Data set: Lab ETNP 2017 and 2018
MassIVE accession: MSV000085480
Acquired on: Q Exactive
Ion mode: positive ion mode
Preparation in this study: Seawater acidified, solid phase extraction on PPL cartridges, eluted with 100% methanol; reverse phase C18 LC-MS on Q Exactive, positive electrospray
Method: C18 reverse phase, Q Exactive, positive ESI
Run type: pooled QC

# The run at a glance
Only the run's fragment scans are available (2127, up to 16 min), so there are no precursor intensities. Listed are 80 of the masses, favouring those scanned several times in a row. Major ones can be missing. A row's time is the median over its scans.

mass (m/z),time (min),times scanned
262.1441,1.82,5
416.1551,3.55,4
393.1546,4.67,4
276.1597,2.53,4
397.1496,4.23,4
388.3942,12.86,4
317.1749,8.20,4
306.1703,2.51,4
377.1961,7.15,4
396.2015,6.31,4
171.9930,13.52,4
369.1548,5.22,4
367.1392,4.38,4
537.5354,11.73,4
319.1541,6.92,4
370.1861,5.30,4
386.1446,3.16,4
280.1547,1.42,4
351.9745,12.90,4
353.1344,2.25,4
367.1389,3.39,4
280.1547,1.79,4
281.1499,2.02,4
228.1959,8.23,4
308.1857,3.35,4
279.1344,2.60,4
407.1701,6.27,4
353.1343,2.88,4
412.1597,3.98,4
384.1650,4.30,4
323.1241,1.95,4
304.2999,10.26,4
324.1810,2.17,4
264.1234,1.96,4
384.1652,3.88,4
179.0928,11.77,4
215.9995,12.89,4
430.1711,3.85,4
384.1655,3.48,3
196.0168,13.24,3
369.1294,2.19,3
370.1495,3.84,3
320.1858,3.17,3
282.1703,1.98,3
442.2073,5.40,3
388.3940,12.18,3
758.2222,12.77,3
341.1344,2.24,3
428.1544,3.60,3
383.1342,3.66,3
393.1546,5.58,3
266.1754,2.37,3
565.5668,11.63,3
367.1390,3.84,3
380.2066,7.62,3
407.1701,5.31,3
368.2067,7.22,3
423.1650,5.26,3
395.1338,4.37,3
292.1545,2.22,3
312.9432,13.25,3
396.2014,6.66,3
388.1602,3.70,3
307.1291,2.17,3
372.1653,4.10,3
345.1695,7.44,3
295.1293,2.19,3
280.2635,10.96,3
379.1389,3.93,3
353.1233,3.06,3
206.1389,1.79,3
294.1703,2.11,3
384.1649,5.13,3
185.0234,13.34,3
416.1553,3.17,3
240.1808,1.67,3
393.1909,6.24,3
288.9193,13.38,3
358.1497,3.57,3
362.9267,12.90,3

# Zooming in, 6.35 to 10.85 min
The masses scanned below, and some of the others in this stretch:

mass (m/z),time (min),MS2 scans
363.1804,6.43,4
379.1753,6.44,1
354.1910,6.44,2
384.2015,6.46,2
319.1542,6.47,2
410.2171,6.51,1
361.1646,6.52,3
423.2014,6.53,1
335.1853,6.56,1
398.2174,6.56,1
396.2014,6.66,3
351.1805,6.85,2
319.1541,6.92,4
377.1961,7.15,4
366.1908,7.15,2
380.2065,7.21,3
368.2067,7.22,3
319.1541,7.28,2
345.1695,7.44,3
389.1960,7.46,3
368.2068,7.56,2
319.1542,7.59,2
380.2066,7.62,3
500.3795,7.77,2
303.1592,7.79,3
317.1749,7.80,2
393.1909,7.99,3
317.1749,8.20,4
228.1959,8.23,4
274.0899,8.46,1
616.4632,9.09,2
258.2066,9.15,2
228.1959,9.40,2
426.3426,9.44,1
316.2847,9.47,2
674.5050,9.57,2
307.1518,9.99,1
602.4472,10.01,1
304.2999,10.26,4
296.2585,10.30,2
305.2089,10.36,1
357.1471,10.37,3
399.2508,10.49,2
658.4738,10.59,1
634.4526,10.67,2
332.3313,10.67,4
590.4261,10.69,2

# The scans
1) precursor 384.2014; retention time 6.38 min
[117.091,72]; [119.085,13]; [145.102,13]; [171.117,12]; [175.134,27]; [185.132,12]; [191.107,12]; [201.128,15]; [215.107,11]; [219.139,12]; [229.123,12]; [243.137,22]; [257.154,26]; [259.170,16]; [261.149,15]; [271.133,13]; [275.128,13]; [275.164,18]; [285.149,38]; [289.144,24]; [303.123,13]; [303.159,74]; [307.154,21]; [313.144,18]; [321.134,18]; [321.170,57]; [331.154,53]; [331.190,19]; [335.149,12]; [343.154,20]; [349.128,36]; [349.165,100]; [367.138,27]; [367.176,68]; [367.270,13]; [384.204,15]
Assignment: Likely formula C19H26O7 ([M+NH4]+, ion C19H30NO7+).
Peak formulas, by exact mass:
117.091 = C6H13O2+
119.085 = C9H11+
145.102 = C11H13+
171.117 = C13H15+
175.134 = C9H19O3+
185.132 = C14H17+
191.107 = C12H15O2+
201.128 = C14H17O+
219.139 = C14H19O2+
257.154 = C17H21O2+
259.170 = C17H23O2+
261.149 = C16H21O3+
271.133 = C17H19O3+
275.128 = C16H19O4+
275.164 = C17H23O3+
285.149 = C18H21O3+
289.144 = C17H21O4+
303.123 = C17H19O5+
303.159 = C18H23O4+
307.154 = C17H23O5+
313.144 = C19H21O4+
321.134 = C17H21O6+
321.170 = C18H25O5+
331.154 = C19H23O5+
335.149 = C18H23O6+
349.165 = C19H25O6+
367.176 = C19H27O7+
384.204 = precursor

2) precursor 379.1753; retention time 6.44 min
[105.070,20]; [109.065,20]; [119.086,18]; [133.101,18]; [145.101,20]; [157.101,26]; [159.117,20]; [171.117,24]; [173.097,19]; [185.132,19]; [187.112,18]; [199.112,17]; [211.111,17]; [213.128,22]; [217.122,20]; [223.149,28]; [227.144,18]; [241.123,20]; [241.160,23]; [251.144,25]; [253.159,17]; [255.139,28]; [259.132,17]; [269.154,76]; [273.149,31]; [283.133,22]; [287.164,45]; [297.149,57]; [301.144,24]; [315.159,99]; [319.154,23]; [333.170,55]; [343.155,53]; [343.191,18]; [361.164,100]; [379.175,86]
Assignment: Ion formula C20H27O7+; adduct and structure open.
Peak formulas, by exact mass:
105.070 = C8H9+
109.065 = C7H9O+
119.086 = C9H11+
133.101 = C10H13+
145.101 = C11H13+
157.101 = C12H13+
159.117 = C12H15+
171.117 = C13H15+
173.097 = C12H13O+
185.132 = C14H17+
187.112 = C13H15O+
199.112 = C14H15O+
211.111 = C15H15O+
213.128 = C15H17O+
217.122 = C14H17O2+
223.149 = C17H19+
227.144 = C16H19O+
241.123 = C16H17O2+
241.160 = C17H21O+
251.144 = C18H19O+
253.159 = C18H21O+
255.139 = C17H19O2+
259.132 = C16H19O3+
269.154 = C18H21O2+
273.149 = C17H21O3+
283.133 = C18H19O3+
287.164 = C18H23O3+
297.149 = C19H21O3+
301.144 = C18H21O4+
315.159 = C19H23O4+
319.154 = C18H23O5+
333.170 = C19H25O5+
343.155 = C20H23O5+
361.164 = C20H25O6+
379.175 = precursor

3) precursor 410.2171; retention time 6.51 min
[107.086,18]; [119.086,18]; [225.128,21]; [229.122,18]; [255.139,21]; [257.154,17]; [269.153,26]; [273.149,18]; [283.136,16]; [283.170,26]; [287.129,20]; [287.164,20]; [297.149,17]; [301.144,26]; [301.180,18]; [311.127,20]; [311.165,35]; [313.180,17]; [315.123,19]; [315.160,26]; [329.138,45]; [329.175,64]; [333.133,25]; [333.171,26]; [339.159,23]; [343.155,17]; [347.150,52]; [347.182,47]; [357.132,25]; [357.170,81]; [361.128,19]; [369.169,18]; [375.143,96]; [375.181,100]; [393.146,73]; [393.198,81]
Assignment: Likely formula C21H28O7 ([M+NH4]+, ion C21H32NO7+).
Peak formulas, by exact mass:
107.086 = C8H11+
119.086 = C9H11+
225.128 = C16H17O+
229.122 = C15H17O2+
257.154 = C17H21O2+
269.153 = C18H21O2+
273.149 = C17H21O3+
283.170 = C19H23O2+
287.164 = C18H23O3+
297.149 = C19H21O3+
301.144 = C18H21O4+
301.180 = C19H25O3+
311.127 = C19H19O4+
311.165 = C20H23O3+
313.180 = C20H25O3+
315.123 = C18H19O5+
315.160 = C19H23O4+
329.138 = C19H21O5+
329.175 = C20H25O4+
333.133 = C18H21O6+
333.171 = C19H25O5+
339.159 = C21H23O4+
343.155 = C20H23O5+
357.170 = C21H25O5+
375.181 = C21H27O6+

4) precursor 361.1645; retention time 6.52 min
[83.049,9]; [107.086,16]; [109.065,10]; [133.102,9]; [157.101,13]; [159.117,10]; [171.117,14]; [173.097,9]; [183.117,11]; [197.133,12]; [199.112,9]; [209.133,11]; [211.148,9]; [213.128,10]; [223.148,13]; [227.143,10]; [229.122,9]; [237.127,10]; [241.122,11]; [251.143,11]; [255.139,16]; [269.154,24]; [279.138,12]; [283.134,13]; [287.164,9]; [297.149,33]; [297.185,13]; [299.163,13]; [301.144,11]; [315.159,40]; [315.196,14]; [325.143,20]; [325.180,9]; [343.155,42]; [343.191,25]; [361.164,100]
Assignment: Ion formula C20H25O6+; adduct and structure open.
Peak formulas, by exact mass:
83.049 = C5H7O+
107.086 = C8H11+
109.065 = C7H9O+
133.102 = C10H13+
157.101 = C12H13+
159.117 = C12H15+
171.117 = C13H15+
173.097 = C12H13O+
183.117 = C14H15+
197.133 = C15H17+
199.112 = C14H15O+
209.133 = C16H17+
211.148 = C16H19+
213.128 = C15H17O+
223.148 = C17H19+
227.143 = C16H19O+
229.122 = C15H17O2+
237.127 = C17H17O+
241.122 = C16H17O2+
251.143 = C18H19O+
269.154 = C18H21O2+
279.138 = C19H19O2+
283.134 = C18H19O3+
287.164 = C18H23O3+
297.149 = C19H21O3+
301.144 = C18H21O4+
315.159 = C19H23O4+
343.155 = C20H23O5+
361.164 = precursor

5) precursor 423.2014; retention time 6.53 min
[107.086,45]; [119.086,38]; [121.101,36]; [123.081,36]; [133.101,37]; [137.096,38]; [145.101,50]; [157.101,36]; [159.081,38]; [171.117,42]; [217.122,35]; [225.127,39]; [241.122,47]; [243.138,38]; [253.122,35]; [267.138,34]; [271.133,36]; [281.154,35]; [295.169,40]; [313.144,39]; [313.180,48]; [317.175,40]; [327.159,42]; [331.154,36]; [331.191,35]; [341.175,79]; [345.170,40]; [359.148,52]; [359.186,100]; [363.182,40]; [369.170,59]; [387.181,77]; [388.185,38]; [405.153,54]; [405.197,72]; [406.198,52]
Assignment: Ion formula C22H31O8+; adduct and structure open. Another ion of the same compound would help confirm this.
Peak formulas, by exact mass:
107.086 = C8H11+
119.086 = C9H11+
121.101 = C9H13+
123.081 = C8H11O+
133.101 = C10H13+
137.096 = C9H13O+
145.101 = C11H13+
157.101 = C12H13+
159.081 = C11H11O+
171.117 = C13H15+
217.122 = C14H17O2+
225.127 = C16H17O+
241.122 = C16H17O2+
243.138 = C16H19O2+
271.133 = C17H19O3+
281.154 = C19H21O2+
295.169 = C20H23O2+
313.144 = C19H21O4+
313.180 = C20H25O3+
317.175 = C19H25O4+
327.159 = C20H23O4+
331.154 = C19H23O5+
331.191 = C20H27O4+
341.175 = C21H25O4+
345.170 = C20H25O5+
359.186 = C21H27O5+
363.182 = C20H27O6+
369.170 = C22H25O5+
387.181 = C22H27O6+
406.198 = C22H30O7+•

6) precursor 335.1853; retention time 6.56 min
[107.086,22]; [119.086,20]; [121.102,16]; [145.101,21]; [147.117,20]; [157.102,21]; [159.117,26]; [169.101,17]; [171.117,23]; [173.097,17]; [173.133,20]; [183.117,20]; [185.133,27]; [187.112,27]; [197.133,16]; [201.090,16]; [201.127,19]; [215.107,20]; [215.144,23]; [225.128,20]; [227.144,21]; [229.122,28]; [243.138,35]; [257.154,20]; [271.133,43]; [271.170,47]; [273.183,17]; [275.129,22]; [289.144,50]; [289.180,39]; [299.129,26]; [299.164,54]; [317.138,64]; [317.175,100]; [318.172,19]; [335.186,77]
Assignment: Ion formula C19H27O5+; adduct and structure open.
Peak formulas, by exact mass:
107.086 = C8H11+
119.086 = C9H11+
121.102 = C9H13+
145.101 = C11H13+
147.117 = C11H15+
157.102 = C12H13+
159.117 = C12H15+
169.101 = C13H13+
171.117 = C13H15+
173.097 = C12H13O+
173.133 = C13H17+
183.117 = C14H15+
185.133 = C14H17+
187.112 = C13H15O+
197.133 = C15H17+
201.090 = C13H13O2+
201.127 = C14H17O+
215.107 = C14H15O2+
215.144 = C15H19O+
225.128 = C16H17O+
227.144 = C16H19O+
229.122 = C15H17O2+
243.138 = C16H19O2+
257.154 = C17H21O2+
271.133 = C17H19O3+
271.170 = C18H23O2+
275.129 = C16H19O4+
289.144 = C17H21O4+
289.180 = C18H25O3+
299.164 = C19H23O3+
317.175 = C19H25O4+
335.186 = precursor

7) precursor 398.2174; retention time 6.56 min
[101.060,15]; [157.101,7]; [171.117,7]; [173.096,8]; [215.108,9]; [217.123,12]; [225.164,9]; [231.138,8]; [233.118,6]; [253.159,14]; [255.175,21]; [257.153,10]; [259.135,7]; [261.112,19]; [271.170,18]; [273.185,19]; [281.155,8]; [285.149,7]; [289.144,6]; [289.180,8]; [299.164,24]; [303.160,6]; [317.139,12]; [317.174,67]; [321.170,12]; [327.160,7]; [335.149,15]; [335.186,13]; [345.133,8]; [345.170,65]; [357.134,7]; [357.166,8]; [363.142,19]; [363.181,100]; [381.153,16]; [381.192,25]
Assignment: Likely formula C20H28O7 ([M+NH4]+, ion C20H32NO7+).
Peak formulas, by exact mass:
101.060 = C5H9O2+
157.101 = C12H13+
171.117 = C13H15+
173.096 = C12H13O+
215.108 = C14H15O2+
217.123 = C14H17O2+
225.164 = C17H21+
231.138 = C15H19O2+
233.118 = C14H17O3+
253.159 = C18H21O+
255.175 = C18H23O+
257.153 = C17H21O2+
271.170 = C18H23O2+
273.185 = C18H25O2+
285.149 = C18H21O3+
289.144 = C17H21O4+
289.180 = C18H25O3+
299.164 = C19H23O3+
303.160 = C18H23O4+
317.139 = C18H21O5+
317.174 = C19H25O4+
321.170 = C18H25O5+
327.160 = C20H23O4+
335.149 = C18H23O6+
335.186 = C19H27O5+
345.170 = C20H25O5+
363.181 = C20H27O6+
381.192 = C20H29O7+

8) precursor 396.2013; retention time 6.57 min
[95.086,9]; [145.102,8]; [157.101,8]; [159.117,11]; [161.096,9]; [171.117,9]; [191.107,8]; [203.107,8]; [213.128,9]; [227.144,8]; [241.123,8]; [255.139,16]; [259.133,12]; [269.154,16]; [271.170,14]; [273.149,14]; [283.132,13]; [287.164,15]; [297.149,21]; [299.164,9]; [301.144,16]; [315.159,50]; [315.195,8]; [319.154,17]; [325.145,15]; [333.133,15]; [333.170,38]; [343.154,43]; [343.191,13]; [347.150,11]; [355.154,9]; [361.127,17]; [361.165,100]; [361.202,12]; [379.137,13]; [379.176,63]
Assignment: Likely formula C20H26O7 ([M+NH4]+, ion C20H30NO7+).
Peak formulas, by exact mass:
95.086 = C7H11+
145.102 = C11H13+
157.101 = C12H13+
159.117 = C12H15+
161.096 = C11H13O+
171.117 = C13H15+
191.107 = C12H15O2+
203.107 = C13H15O2+
213.128 = C15H17O+
227.144 = C16H19O+
255.139 = C17H19O2+
259.133 = C16H19O3+
269.154 = C18H21O2+
271.170 = C18H23O2+
273.149 = C17H21O3+
287.164 = C18H23O3+
297.149 = C19H21O3+
299.164 = C19H23O3+
301.144 = C18H21O4+
315.159 = C19H23O4+
319.154 = C18H23O5+
333.133 = C18H21O6+
333.170 = C19H25O5+
343.154 = C20H23O5+
347.150 = C19H23O6+
361.165 = C20H25O6+
379.176 = C20H27O7+

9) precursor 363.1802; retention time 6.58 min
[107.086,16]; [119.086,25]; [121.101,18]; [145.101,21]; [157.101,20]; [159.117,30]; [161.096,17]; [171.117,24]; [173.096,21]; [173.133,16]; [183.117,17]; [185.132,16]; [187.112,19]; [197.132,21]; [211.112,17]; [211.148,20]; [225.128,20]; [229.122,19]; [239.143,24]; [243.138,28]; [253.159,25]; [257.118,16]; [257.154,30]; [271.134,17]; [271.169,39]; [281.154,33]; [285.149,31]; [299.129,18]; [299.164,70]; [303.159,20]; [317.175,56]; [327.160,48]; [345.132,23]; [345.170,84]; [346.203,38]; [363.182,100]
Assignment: Ion formula C20H27O6+; adduct and structure open.
Peak formulas, by exact mass:
107.086 = C8H11+
119.086 = C9H11+
121.101 = C9H13+
145.101 = C11H13+
157.101 = C12H13+
159.117 = C12H15+
161.096 = C11H13O+
171.117 = C13H15+
173.096 = C12H13O+
173.133 = C13H17+
183.117 = C14H15+
185.132 = C14H17+
187.112 = C13H15O+
197.132 = C15H17+
211.112 = C15H15O+
211.148 = C16H19+
225.128 = C16H17O+
229.122 = C15H17O2+
239.143 = C17H19O+
243.138 = C16H19O2+
253.159 = C18H21O+
257.118 = C16H17O3+
257.154 = C17H21O2+
271.134 = C17H19O3+
271.169 = C18H23O2+
281.154 = C19H21O2+
285.149 = C18H21O3+
299.129 = C18H19O4+
299.164 = C19H23O3+
303.159 = C18H23O4+
317.175 = C19H25O4+
327.160 = C20H23O4+
345.170 = C20H25O5+
363.182 = precursor

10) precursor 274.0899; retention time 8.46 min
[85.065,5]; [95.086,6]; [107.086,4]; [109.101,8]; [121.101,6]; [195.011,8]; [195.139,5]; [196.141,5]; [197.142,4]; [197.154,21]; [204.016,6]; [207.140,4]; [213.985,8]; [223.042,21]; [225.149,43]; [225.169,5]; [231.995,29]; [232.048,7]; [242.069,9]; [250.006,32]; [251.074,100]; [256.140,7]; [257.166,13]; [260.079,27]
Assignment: Fragments with one fitting formula: 121.101 C9H13+, 109.101 C8H13+, 95.086 C7H11+.

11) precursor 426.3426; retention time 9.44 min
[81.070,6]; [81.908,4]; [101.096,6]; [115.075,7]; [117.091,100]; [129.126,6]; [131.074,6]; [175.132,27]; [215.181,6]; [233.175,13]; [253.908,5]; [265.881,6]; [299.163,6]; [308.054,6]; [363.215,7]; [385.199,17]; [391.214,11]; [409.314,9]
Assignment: Fragments with one fitting formula: 117.091 C6H13O2+, 115.075 C6H11O2+, 101.096 C6H13O+, 81.070 C6H9+.

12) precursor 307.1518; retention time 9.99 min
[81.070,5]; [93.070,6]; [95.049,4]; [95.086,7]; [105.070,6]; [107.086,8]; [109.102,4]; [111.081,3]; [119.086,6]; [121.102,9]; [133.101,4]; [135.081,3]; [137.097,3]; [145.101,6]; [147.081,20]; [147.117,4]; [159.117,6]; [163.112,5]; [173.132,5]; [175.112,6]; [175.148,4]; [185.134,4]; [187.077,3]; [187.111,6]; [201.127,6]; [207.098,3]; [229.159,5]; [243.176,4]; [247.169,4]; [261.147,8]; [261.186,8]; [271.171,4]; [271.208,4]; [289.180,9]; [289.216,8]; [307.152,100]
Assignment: Likely formula C15H24O5 ([M+Na]+, ion C15H24NaO5+).
Peak formulas, by exact mass:
81.070 = C6H9+
93.070 = C7H9+
95.049 = C6H7O+
95.086 = C7H11+
105.070 = C8H9+
107.086 = C8H11+
109.102 = C8H13+
111.081 = C7H11O+
119.086 = C9H11+
121.102 = C9H13+
133.101 = C10H13+
135.081 = C9H11O+
137.097 = C9H13O+
145.101 = C11H13+
147.081 = C10H11O+
147.117 = C11H15+
159.117 = C12H15+
163.112 = C11H15O+
173.132 = C13H17+
175.112 = C12H15O+
175.148 = C13H19+
187.111 = C13H15O+
201.127 = C14H17O+
261.147 = C14H22NaO3+
307.152 = precursor

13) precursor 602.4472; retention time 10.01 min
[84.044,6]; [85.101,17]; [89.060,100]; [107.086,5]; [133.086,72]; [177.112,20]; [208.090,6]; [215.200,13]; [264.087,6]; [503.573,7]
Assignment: Likely formula C29H60O11 ([M+NH4]+, ion C29H64NO11+). Likely class: Organooxygen compounds.
Peak formulas, by exact mass:
85.101 = C6H13+
89.060 = C4H9O2+
107.086 = C8H11+
133.086 = C6H13O3+
177.112 = C8H17O4+
215.200 = C13H27O2+
Possible structures for C29H60O11 [M+NH4]+ (probability):
CCCCCCCCCOCCOCCOCCOCCOCCOCCOCCOCCOCCOCCO, p=0.27
none of these, p=0.73

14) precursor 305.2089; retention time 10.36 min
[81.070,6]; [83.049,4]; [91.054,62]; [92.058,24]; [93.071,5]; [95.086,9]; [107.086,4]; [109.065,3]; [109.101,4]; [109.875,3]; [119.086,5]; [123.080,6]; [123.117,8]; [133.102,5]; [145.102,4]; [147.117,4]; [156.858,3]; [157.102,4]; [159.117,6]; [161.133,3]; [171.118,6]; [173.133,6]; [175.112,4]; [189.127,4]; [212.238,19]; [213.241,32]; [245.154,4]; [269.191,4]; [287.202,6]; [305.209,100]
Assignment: Ion formula C17H30NaO3+; adduct and structure open. Another ion of the same compound would help confirm this.
Peak formulas, by exact mass:
81.070 = C6H9+
83.049 = C5H7O+
91.054 = C7H7+
93.071 = C7H9+
95.086 = C7H11+
107.086 = C8H11+
109.065 = C7H9O+
109.101 = C8H13+
119.086 = C9H11+
123.080 = C8H11O+
123.117 = C9H15+
133.102 = C10H13+
145.102 = C11H13+
147.117 = C11H15+
157.102 = C12H13+
159.117 = C12H15+
161.133 = C12H17+
305.209 = precursor

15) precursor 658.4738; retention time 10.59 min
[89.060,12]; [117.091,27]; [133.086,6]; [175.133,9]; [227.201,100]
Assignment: Likely formula C32H64O12 ([M+NH4]+, ion C32H68NO12+).
Peak formulas, by exact mass:
89.060 = C4H9O2+
117.091 = C6H13O2+
133.086 = C6H13O3+
175.133 = C9H19O3+
227.201 = C14H27O2+
Possible structures for C32H64O12 [M+NH4]+ (probability):
CCCCCCCCCCCC(=O)OCCOCCOCCOCCOCCOCCOCCOCCOCCOCCO, p=0.32
none of these, p=0.68

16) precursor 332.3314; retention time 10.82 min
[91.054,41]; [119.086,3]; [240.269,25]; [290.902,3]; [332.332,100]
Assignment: Benzyl-dimethyl-tetradecylammonium, CCCCCCCCCCCCCC[N+](C)(C)Cc1ccccc1 or a close isomer (C23H42N, [M]+). Likely class: Benzene and substituted derivatives.
Peak formulas, by exact mass:
91.054 = C7H7+
119.086 = C9H11+
240.269 = C16H34N+
332.332 = precursor

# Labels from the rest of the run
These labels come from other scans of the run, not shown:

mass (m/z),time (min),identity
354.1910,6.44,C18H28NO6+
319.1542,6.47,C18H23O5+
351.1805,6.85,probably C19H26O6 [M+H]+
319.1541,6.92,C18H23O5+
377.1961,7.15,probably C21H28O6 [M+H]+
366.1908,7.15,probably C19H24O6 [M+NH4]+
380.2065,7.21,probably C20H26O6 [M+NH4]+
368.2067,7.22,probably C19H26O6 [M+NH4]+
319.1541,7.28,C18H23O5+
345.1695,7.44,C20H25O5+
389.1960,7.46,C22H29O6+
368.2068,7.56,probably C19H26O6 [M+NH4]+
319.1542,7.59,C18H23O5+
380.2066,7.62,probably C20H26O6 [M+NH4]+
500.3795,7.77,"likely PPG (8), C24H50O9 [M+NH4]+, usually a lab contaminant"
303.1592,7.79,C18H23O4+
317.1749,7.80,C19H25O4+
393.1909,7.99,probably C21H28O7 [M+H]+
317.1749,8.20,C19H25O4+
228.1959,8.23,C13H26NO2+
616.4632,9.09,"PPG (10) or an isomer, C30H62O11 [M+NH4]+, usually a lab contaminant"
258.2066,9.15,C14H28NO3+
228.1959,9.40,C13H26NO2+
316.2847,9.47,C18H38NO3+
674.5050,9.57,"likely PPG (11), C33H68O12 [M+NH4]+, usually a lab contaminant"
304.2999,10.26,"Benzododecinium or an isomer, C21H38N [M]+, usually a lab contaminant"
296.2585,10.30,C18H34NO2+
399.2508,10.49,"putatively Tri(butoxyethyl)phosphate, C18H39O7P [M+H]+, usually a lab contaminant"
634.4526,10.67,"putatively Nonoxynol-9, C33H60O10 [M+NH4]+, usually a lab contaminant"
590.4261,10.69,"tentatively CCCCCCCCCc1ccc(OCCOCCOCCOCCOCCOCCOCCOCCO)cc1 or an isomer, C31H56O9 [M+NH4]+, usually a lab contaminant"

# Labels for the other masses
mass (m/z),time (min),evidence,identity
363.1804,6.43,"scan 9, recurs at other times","C20H27O6+ (perhaps background, or a peak's tail)"
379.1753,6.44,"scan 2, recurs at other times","C20H27O7+ (perhaps background, or a peak's tail)"
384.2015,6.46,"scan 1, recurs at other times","probably C19H26O7 [M+NH4]+ (perhaps background, or a peak's tail)"
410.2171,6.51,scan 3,probably C21H28O7 [M+NH4]+
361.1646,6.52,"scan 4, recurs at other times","C20H25O6+ (perhaps background, or a peak's tail)"
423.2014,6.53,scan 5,probably C22H31O8+
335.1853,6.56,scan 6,C19H27O5+
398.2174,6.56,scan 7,probably C20H28O7 [M+NH4]+
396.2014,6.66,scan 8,probably C20H26O7 [M+NH4]+
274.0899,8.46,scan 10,not assigned
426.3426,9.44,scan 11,not assigned
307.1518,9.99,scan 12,probably C15H24O5 [M+Na]+
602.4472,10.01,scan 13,probably C29H60O11 [M+NH4]+
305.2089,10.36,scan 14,probably C17H30NaO3+
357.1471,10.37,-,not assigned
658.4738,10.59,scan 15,probably C32H64O12 [M+NH4]+
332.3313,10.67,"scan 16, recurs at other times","Benzyl-dimethyl-tetradecylammonium or an isomer, C23H42N [M]+, usually a lab contaminant (perhaps background, or a peak's tail)"